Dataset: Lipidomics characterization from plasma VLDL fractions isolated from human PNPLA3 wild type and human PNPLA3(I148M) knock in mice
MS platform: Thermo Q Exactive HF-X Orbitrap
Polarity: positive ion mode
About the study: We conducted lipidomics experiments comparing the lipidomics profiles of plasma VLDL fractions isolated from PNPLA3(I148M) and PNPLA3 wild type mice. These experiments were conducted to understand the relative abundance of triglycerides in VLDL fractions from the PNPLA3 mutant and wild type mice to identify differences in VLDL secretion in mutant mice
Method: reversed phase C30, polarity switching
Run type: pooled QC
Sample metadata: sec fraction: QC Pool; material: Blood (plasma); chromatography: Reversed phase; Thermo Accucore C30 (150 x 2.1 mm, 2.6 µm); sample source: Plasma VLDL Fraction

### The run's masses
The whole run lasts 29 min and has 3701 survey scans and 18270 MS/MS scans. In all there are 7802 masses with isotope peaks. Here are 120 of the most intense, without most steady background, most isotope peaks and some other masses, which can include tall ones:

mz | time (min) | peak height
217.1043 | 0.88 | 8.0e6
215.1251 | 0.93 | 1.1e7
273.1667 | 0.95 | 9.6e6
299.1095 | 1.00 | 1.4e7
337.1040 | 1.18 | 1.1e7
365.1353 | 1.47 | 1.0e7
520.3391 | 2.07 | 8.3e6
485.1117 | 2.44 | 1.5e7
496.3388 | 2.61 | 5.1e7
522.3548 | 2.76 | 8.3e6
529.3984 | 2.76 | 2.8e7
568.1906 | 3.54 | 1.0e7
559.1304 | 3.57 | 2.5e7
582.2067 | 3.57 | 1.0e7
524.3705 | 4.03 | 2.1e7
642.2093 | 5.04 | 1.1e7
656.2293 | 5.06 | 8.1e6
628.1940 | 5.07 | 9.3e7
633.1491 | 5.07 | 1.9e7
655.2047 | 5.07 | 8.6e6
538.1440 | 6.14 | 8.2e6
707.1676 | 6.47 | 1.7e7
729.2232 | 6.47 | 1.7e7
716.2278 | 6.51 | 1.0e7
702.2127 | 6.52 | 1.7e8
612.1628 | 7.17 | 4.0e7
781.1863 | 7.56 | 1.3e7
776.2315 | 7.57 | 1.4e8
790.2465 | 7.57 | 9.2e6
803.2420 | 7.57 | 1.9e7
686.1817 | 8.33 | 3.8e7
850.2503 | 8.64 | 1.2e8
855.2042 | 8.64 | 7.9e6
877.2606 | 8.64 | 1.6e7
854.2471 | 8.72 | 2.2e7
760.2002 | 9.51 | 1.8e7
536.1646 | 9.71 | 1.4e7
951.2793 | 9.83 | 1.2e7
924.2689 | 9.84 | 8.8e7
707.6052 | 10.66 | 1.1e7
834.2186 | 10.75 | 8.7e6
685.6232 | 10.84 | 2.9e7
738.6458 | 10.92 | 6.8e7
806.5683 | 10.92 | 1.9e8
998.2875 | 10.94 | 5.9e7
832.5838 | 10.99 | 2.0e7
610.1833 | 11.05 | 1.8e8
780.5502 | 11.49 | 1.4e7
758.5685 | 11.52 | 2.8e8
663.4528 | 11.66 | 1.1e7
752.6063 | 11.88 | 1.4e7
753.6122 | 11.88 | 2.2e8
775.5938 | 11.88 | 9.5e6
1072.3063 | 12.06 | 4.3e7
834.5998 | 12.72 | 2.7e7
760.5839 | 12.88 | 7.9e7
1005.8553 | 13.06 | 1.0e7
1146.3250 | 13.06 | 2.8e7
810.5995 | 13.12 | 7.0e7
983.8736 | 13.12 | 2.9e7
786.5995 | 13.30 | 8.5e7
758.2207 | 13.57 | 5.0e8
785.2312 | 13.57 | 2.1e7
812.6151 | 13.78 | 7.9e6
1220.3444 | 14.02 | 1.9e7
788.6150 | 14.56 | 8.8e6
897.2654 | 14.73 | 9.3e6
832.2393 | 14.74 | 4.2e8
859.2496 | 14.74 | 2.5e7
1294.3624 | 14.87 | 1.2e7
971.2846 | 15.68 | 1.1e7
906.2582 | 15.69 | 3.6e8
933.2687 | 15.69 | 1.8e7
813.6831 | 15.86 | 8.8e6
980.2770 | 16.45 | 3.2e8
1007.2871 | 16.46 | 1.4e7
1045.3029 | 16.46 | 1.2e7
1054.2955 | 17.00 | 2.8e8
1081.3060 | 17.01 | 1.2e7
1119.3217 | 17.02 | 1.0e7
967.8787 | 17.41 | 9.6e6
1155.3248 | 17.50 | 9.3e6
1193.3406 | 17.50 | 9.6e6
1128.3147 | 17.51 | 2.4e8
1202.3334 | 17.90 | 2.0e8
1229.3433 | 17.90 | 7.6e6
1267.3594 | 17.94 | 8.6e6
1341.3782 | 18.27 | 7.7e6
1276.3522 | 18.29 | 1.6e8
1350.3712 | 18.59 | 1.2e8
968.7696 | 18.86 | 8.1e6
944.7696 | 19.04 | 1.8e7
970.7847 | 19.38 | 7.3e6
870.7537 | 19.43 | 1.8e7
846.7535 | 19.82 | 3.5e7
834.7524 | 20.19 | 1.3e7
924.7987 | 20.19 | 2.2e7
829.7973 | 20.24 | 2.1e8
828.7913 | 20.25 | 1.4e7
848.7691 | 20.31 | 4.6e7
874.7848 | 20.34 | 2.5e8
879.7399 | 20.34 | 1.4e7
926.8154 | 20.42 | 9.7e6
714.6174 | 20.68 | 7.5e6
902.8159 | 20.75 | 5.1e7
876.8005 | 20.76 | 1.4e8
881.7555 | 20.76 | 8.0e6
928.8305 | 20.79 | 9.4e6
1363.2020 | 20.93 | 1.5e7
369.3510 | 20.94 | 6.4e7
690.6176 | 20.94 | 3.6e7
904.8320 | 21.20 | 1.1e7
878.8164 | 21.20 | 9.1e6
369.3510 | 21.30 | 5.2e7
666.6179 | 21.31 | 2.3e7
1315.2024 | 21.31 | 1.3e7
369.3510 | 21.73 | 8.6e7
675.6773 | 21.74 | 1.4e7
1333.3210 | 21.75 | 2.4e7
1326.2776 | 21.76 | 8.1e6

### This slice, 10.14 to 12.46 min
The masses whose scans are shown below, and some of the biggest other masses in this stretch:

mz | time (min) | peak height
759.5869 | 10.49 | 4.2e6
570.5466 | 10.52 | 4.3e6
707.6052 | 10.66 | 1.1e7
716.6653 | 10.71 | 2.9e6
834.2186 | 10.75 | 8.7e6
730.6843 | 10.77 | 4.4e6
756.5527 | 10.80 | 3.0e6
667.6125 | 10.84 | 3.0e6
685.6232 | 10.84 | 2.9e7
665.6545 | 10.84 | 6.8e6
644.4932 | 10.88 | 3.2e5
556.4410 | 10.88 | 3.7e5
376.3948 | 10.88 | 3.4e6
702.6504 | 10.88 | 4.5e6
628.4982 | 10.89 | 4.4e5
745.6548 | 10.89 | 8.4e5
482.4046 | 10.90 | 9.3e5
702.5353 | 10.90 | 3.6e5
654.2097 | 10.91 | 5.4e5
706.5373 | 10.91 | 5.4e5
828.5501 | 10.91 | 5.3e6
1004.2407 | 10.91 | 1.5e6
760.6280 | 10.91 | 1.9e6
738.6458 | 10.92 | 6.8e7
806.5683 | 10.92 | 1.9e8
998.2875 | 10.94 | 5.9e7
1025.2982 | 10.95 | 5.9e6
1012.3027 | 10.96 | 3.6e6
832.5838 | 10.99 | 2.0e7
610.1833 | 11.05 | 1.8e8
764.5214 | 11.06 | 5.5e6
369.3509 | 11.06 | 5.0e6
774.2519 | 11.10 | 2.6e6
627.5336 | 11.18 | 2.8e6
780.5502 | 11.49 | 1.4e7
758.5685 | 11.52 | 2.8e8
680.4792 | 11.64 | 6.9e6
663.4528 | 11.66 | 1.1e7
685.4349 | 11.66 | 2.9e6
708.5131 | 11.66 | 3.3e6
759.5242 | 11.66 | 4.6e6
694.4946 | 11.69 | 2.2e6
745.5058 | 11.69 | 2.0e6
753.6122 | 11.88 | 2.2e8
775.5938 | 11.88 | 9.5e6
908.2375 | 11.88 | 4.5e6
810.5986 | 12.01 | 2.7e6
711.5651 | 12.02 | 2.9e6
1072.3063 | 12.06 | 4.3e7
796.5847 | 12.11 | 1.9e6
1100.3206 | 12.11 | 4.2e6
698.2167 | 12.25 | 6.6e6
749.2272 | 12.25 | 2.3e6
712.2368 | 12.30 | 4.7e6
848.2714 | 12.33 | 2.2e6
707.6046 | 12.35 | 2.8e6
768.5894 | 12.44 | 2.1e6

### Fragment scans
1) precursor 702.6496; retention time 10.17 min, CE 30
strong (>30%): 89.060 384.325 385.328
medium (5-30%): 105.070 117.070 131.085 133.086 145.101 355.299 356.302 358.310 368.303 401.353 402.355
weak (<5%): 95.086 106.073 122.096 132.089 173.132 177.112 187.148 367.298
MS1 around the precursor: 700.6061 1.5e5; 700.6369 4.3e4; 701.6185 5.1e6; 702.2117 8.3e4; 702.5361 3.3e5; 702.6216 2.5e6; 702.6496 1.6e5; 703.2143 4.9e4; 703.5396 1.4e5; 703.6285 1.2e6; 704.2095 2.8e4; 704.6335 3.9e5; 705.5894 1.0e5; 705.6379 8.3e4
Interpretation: Low-mass fragments fit 145.101 C11H13+, 133.086 C6H13O3+, 131.085 C10H11+, 117.070 C9H9+, 105.070 C8H9+, 89.060 C4H9O2+. Possible markers: 133.086 (polyethylene glycol unit), 89.060 (polyethylene glycol unit). No confident formula. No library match. The spectrum may be mixed.

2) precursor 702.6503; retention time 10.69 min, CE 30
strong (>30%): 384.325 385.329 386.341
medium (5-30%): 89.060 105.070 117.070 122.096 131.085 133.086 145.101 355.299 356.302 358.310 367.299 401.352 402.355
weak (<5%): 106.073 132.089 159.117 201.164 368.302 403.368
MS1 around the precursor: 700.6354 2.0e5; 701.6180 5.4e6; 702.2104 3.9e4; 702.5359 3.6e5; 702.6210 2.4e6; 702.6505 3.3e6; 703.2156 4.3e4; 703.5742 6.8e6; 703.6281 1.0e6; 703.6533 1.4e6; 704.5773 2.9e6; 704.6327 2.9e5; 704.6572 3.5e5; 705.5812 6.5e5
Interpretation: Low-mass fragments fit 145.101 C11H13+, 133.086 C6H13O3+, 131.085 C10H11+, 122.096 C8H12N+, 117.070 C9H9+, 105.070 C8H9+, 89.060 C4H9O2+. Possible markers: 133.086 (polyethylene glycol unit), 89.060 (polyethylene glycol unit). No confident formula. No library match.

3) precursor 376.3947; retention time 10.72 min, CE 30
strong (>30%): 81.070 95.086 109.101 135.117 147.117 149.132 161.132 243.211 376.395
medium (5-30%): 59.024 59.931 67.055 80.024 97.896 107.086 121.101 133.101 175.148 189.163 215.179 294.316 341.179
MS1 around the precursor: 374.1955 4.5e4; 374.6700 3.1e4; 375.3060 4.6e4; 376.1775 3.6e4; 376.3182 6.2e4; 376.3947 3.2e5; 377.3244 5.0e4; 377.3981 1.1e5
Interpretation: Low-mass fragments fit 161.132 C12H17+, 147.117 C11H15+, 135.117 C10H15+, 133.101 C10H13+, 121.101 C9H13+, 109.101 C8H13+, 107.086 C8H11+, 95.086 C7H11+, 81.070 C6H9+. No confident formula. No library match.

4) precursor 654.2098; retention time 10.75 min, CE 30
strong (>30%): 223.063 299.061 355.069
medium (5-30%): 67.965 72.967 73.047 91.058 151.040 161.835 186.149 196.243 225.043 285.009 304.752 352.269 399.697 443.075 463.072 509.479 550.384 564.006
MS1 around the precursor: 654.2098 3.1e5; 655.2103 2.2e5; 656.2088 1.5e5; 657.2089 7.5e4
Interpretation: Reads as siloxane background ion. This scan alone may not settle the call. (p = 0.93)

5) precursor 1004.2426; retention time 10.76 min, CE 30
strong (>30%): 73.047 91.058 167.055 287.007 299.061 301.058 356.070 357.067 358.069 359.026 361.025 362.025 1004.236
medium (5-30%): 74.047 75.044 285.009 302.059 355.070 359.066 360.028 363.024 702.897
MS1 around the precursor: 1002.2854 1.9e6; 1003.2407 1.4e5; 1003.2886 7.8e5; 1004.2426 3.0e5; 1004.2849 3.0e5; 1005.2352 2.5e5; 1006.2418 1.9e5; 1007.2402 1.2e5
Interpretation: Low-mass fragments fit 75.044 C3H7O2+. No confident formula. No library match. The spectrum may be mixed.

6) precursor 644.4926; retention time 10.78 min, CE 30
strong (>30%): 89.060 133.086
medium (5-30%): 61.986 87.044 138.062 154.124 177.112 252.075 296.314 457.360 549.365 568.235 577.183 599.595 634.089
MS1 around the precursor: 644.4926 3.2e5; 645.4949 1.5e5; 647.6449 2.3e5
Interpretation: C32H70NO11+; most likely C32H66O11 as [M+NH4]+. No structure assigned. (p = 0.84). Likely class: Organooxygen compounds. This scan alone may not settle the call.
Structure candidates for C32H66O11 [M+NH4]+, most likely first: CCCCCCCCCCCCOCCOCCOCCOCCOCCOCCOCCOCCOCCOCCO: 0.30 | CC(C)CC(C)CC(CC(C)C)OCCOCCOCCOCCOCCOCCOCCOCCOCCOCCO: 0.05 | CCCCCCCCCCC(C)OCCOCCOCCOCCOCCOCCOCCOCCOCCOCCO (in silico): 0.03 | something else: 0.62
Assigned peaks: 177.112: C8H17O4+ | 133.086: C6H13O3+ | 89.060: C4H9O2+ | 87.044: C4H7O2+

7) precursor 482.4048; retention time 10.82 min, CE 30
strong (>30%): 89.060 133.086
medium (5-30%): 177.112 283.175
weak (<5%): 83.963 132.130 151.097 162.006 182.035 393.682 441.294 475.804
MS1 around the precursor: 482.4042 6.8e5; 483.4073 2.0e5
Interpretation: C25H56NO7+; most likely C25H52O7 as [M+NH4]+. No structure assigned. (p = 0.91). Likely class: Organooxygen compounds.
Structure candidates for C25H52O7 [M+NH4]+, most likely first: CCCCCCCCCCCCCOCCOCCOCCOCCOCCOCCO: 0.28 | CCCCCCCCCCCC(C)OCCOCCOCCOCCOCCOCCO (in silico): 0.06 | something else: 0.66
Assigned peaks: 283.175: C12H27O7+

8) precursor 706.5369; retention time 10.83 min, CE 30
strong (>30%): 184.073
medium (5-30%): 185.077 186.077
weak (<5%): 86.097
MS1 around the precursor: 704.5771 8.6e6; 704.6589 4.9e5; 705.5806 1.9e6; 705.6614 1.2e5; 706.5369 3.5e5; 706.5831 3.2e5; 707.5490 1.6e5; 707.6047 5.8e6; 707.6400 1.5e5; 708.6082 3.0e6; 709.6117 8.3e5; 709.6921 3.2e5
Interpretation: Level 3: PC 30:0 | C38H76NO8P | [M+H]+. Only the total of carbons and double bonds is known.
Assigned peaks: 184.073: C5H15NO4P+ | 86.097: C5H12N+

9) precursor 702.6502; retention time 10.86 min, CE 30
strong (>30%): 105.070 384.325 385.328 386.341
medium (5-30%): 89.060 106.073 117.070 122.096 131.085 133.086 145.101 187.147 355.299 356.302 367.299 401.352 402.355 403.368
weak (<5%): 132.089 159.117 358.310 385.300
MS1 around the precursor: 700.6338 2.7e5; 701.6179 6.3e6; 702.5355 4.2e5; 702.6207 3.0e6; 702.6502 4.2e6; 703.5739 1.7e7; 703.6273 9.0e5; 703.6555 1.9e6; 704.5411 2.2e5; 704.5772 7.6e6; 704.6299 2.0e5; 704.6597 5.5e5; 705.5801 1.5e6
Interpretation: Low-mass fragments fit 145.101 C11H13+, 133.086 C6H13O3+, 131.085 C10H11+, 122.096 C8H12N+, 117.070 C9H9+, 105.070 C8H9+, 89.060 C4H9O2+. Possible markers: 89.060 (polyethylene glycol unit). No confident formula. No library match.

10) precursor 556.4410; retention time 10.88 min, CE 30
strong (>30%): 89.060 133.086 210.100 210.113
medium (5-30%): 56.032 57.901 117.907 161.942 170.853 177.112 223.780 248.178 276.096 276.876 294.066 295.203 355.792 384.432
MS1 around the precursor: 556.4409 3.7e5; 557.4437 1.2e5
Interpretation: The ion is C28H62NO9+. (p = 0.95).
Assigned peaks: 210.113: C11H16NO3+ | 177.112: C8H17O4+ | 133.086: C6H13O3+ | 89.060: C4H9O2+

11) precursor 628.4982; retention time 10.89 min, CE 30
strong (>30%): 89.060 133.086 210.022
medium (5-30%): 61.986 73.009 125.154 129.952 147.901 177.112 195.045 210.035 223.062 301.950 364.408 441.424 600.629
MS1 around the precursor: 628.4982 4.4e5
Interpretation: C32H70NO10+; most likely C32H66O10 as [M+NH4]+. No structure assigned. (p = 0.74).
Structure candidates for C32H66O10 [M+NH4]+, most likely first: CCCCCCCCCCCCCCOCCOCCOCCOCCOCCOCCOCCOCCOCCO: 0.38 | CCCCCCCCOCCOCCOCCOCCOCCOCCOCCOCCOCCOCCCCCC: 0.06 | CCCCCCCOCCOCCOCCOCCOCCOCCOCCOCCOCCOCCCCCCC: 0.05 | something else: 0.51
Assigned peaks: 177.112: C8H17O4+ | 133.086: C6H13O3+ | 89.060: C4H9O2+

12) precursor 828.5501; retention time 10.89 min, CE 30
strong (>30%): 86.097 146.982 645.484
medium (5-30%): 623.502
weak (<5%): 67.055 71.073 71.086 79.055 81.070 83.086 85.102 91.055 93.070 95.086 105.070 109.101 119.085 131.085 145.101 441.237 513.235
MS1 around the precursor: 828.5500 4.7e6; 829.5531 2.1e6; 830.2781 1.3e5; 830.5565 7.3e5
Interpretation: C46H80NNaO8P+; most likely C46H80NO8P as [M+Na]+. No structure assigned. (p = 0.88). Likely class: Glycerophospholipids.
Assigned peaks: 645.484: C34H71NaO7P+ | 146.982: C2H5NaO4P+ | 95.086: C7H11+ | 91.055: C7H7+ | 86.097: C5H12N+ | 81.070: C6H9+

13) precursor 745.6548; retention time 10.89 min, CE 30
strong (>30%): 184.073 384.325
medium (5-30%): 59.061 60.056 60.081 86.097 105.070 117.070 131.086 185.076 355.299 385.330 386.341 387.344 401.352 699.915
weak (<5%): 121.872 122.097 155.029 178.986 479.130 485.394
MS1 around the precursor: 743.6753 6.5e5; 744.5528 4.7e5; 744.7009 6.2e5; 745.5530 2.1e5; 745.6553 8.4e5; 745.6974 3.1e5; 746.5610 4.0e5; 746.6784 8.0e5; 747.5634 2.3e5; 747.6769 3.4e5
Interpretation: Low-mass fragments fit 131.086 C10H11+, 117.070 C9H9+, 105.070 C8H9+, 86.097 C5H12N+. No confident formula. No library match.

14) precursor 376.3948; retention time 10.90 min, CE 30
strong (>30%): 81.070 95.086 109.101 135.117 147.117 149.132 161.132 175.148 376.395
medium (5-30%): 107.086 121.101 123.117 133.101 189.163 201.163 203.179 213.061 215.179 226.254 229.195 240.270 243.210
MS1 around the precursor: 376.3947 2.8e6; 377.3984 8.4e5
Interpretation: Low-mass fragments fit 149.132 C11H17+, 147.117 C11H15+, 135.117 C10H15+, 133.101 C10H13+, 123.117 C9H15+, 121.101 C9H13+, 109.101 C8H13+, 107.086 C8H11+, 95.086 C7H11+, 81.070 C6H9+. No confident formula. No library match.

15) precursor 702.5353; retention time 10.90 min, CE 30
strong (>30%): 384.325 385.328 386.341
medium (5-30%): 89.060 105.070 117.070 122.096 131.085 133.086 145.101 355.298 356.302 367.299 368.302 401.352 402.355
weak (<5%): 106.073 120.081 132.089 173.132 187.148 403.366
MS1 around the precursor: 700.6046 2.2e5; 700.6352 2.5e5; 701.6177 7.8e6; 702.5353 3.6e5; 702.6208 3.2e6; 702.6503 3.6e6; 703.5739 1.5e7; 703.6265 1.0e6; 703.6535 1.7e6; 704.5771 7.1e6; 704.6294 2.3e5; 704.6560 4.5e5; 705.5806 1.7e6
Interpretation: Tentative composition C35H76NO12+. This spectrum alone may not be enough to confirm it. The spectrum may be mixed.

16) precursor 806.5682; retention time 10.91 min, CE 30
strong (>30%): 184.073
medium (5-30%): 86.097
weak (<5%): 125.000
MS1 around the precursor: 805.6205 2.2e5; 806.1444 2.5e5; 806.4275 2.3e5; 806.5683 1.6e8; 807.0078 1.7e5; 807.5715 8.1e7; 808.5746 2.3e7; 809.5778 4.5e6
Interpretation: Appears at about the same time as scan 12, and the two masses fit one molecule, C46H80NO8P, as [M+Na]+ there and [M+H]+ here. Lipid PC 38:6 (C46H80NO8P, [M+H]+); chains and positions are not fixed. (p = 0.97).
Assigned peaks: 184.073: C5H15NO4P+ | 86.097: C5H12N+

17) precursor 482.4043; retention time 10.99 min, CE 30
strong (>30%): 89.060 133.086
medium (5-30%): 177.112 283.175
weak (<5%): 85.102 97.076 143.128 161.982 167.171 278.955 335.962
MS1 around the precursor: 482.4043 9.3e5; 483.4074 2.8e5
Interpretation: C25H56NO7+; most likely C25H52O7 as [M+NH4]+. No structure assigned. (p = 0.91). Likely class: Organooxygen compounds.
Structure candidates for C25H52O7 [M+NH4]+, most likely first: CCCCCCCCCCCCCOCCOCCOCCOCCOCCOCCO: 0.28 | CCCCCCCCCCCC(C)OCCOCCOCCOCCOCCOCCO (in silico): 0.06 | something else: 0.66
Assigned peaks: 283.175: C12H27O7+

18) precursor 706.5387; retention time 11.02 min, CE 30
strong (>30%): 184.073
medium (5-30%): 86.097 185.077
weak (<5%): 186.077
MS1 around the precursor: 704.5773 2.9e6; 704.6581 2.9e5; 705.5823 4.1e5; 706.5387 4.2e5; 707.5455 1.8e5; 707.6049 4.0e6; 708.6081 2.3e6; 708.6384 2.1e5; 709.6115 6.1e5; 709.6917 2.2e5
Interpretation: phosphatidylcholine; PC 30:0; C38H76NO8P; [M+H]+. Only the total of carbons and double bonds is known.
Assigned peaks: 184.073: C5H15NO4P+ | 86.097: C5H12N+

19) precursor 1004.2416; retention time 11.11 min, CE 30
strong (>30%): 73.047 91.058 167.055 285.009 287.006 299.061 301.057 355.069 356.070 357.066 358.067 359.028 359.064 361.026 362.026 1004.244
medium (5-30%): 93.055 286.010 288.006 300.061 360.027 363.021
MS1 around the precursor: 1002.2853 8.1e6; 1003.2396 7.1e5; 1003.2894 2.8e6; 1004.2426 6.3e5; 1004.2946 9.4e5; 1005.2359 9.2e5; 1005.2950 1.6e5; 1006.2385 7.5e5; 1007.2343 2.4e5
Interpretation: Low-mass fragments fit 93.055 C3H9O3+. No confident formula. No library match. The spectrum may be mixed.

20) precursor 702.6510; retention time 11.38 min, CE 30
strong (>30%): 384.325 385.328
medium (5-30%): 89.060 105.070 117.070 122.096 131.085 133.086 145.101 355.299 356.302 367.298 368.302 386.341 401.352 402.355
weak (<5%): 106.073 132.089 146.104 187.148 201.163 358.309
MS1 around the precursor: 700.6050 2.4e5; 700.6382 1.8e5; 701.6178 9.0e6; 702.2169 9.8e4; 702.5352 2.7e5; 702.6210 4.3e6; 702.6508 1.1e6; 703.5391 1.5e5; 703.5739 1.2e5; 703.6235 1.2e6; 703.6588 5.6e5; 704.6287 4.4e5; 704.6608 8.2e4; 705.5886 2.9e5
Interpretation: Low-mass fragments fit 145.101 C11H13+, 133.086 C6H13O3+, 131.085 C10H11+, 122.096 C8H12N+, 117.070 C9H9+, 105.070 C8H9+, 89.060 C4H9O2+. Possible markers: 89.060 (polyethylene glycol unit). No confident formula. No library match. The spectrum may be mixed.

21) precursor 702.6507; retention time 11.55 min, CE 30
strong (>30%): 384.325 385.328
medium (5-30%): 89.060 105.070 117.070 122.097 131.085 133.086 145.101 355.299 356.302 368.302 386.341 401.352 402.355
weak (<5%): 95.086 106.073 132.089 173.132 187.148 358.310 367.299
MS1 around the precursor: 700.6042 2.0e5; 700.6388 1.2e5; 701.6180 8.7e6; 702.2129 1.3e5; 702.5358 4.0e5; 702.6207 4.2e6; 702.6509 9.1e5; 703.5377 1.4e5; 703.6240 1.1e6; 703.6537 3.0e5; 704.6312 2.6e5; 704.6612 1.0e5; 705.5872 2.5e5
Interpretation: Low-mass fragments fit 145.101 C11H13+, 133.086 C6H13O3+, 131.085 C10H11+, 122.097 C8H12N+, 117.070 C9H9+, 105.070 C8H9+, 89.060 C4H9O2+. Possible markers: 89.060 (polyethylene glycol unit). No confident formula. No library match. The spectrum may be mixed.

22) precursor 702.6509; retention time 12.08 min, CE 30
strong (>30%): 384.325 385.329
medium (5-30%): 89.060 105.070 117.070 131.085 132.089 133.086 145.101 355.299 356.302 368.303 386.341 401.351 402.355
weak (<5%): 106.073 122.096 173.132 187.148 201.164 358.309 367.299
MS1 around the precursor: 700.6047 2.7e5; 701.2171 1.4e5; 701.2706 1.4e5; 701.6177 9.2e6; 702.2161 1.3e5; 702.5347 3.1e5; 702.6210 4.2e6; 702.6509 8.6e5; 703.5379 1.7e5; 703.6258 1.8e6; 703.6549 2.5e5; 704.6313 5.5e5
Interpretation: Low-mass fragments fit 145.101 C11H13+, 133.086 C6H13O3+, 131.085 C10H11+, 117.070 C9H9+, 105.070 C8H9+, 89.060 C4H9O2+. Possible markers: 89.060 (polyethylene glycol unit). No confident formula. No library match. The spectrum may be mixed.

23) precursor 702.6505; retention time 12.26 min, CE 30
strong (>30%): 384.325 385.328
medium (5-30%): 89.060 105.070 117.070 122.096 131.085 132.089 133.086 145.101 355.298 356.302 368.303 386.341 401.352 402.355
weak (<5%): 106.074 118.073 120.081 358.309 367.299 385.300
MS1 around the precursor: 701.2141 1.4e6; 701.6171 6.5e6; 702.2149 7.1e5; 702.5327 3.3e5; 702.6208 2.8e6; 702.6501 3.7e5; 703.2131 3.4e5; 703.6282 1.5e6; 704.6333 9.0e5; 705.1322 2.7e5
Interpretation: Low-mass fragments fit 145.101 C11H13+, 133.086 C6H13O3+, 131.085 C10H11+, 122.096 C8H12N+, 117.070 C9H9+, 105.070 C8H9+, 89.060 C4H9O2+. Possible markers: 133.086 (polyethylene glycol unit), 89.060 (polyethylene glycol unit). No confident formula. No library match. The spectrum may be mixed.

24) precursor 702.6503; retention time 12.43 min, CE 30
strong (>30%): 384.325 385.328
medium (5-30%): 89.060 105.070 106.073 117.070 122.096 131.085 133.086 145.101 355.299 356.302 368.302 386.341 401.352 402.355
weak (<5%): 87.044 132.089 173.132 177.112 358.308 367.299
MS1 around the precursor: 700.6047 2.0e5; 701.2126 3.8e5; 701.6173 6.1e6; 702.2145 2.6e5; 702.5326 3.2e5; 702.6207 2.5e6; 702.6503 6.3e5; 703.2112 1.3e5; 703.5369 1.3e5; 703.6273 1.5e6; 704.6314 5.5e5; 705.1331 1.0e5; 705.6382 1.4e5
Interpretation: Low-mass fragments fit 145.101 C11H13+, 133.086 C6H13O3+, 131.085 C10H11+, 122.096 C8H12N+, 117.070 C9H9+, 105.070 C8H9+, 89.060 C4H9O2+. Possible markers: 89.060 (polyethylene glycol unit). No confident formula. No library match. The spectrum may be mixed.

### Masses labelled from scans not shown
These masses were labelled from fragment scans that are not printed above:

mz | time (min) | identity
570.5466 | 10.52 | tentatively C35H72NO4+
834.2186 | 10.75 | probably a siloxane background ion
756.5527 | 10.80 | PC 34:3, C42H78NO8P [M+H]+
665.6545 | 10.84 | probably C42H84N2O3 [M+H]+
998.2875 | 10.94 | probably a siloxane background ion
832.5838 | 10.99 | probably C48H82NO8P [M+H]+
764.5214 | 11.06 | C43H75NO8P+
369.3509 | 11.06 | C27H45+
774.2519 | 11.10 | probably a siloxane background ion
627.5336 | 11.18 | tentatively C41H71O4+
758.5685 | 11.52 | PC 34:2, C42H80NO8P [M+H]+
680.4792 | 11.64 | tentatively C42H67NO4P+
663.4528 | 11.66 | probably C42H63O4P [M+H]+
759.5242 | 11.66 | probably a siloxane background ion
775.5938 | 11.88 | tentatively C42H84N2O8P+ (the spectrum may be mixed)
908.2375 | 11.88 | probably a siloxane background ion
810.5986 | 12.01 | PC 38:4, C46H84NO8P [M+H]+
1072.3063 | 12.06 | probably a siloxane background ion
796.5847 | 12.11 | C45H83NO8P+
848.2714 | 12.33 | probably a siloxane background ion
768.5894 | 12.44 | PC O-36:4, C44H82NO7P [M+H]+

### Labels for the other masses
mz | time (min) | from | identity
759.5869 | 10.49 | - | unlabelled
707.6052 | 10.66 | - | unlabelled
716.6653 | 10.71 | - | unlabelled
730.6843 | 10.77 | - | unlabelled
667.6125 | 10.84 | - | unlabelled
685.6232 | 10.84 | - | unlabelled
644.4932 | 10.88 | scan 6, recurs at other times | probably C32H66O11 [M+NH4]+ (perhaps background, or a peak's tail)
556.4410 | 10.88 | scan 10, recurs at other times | C28H62NO9+ (perhaps background, or a peak's tail)
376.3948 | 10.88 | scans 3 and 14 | unlabelled
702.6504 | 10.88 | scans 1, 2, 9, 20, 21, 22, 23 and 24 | unlabelled
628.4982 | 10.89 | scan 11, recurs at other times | probably C32H66O10 [M+NH4]+ (perhaps background, or a peak's tail)
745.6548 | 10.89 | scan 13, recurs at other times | unlabelled (perhaps background, or a peak's tail)
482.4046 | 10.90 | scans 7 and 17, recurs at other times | probably C25H52O7 [M+NH4]+ (perhaps background, or a peak's tail)
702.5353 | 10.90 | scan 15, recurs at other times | tentatively C35H76NO12+ (the spectrum may be mixed) (perhaps background, or a peak's tail)
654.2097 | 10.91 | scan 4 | probably a siloxane background ion
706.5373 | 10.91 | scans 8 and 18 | PC 30:0, C38H76NO8P [M+H]+
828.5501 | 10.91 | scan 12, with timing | probably [M+Na]+ of the molecule that gives 806.5683 (PC 38:6)
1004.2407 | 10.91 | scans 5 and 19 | unlabelled
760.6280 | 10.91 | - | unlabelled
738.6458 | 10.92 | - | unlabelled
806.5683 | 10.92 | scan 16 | PC 38:6, C46H80NO8P [M+H]+
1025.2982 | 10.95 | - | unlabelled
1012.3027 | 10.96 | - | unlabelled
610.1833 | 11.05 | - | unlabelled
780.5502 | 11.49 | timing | probably [M+Na]+ of the molecule that gives 758.5685 (PC 34:2)
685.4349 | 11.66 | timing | probably [M+Na]+ of the molecule that gives 663.4528 (C42H63O4P)
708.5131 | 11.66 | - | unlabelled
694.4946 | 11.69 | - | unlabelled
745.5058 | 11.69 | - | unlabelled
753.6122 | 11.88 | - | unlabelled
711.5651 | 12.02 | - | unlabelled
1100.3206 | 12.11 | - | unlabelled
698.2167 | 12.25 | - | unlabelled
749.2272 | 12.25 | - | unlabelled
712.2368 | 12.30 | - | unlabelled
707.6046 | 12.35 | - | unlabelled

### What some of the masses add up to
- At 10.92 min, 2 masses probably come from one molecule, PC 38:6 (C46H80NO8P): 806.5683 [M+H]+ and 828.5501 [M+Na]+.
- At 11.52 min, 2 masses probably come from one molecule, PC 34:2 (C42H80NO8P): 758.5685 [M+H]+ and 780.5502 [M+Na]+.
- At 11.66 min, 2 masses probably come from one molecule, C42H63O4P: 663.4528 [M+H]+ and 685.4349 [M+Na]+.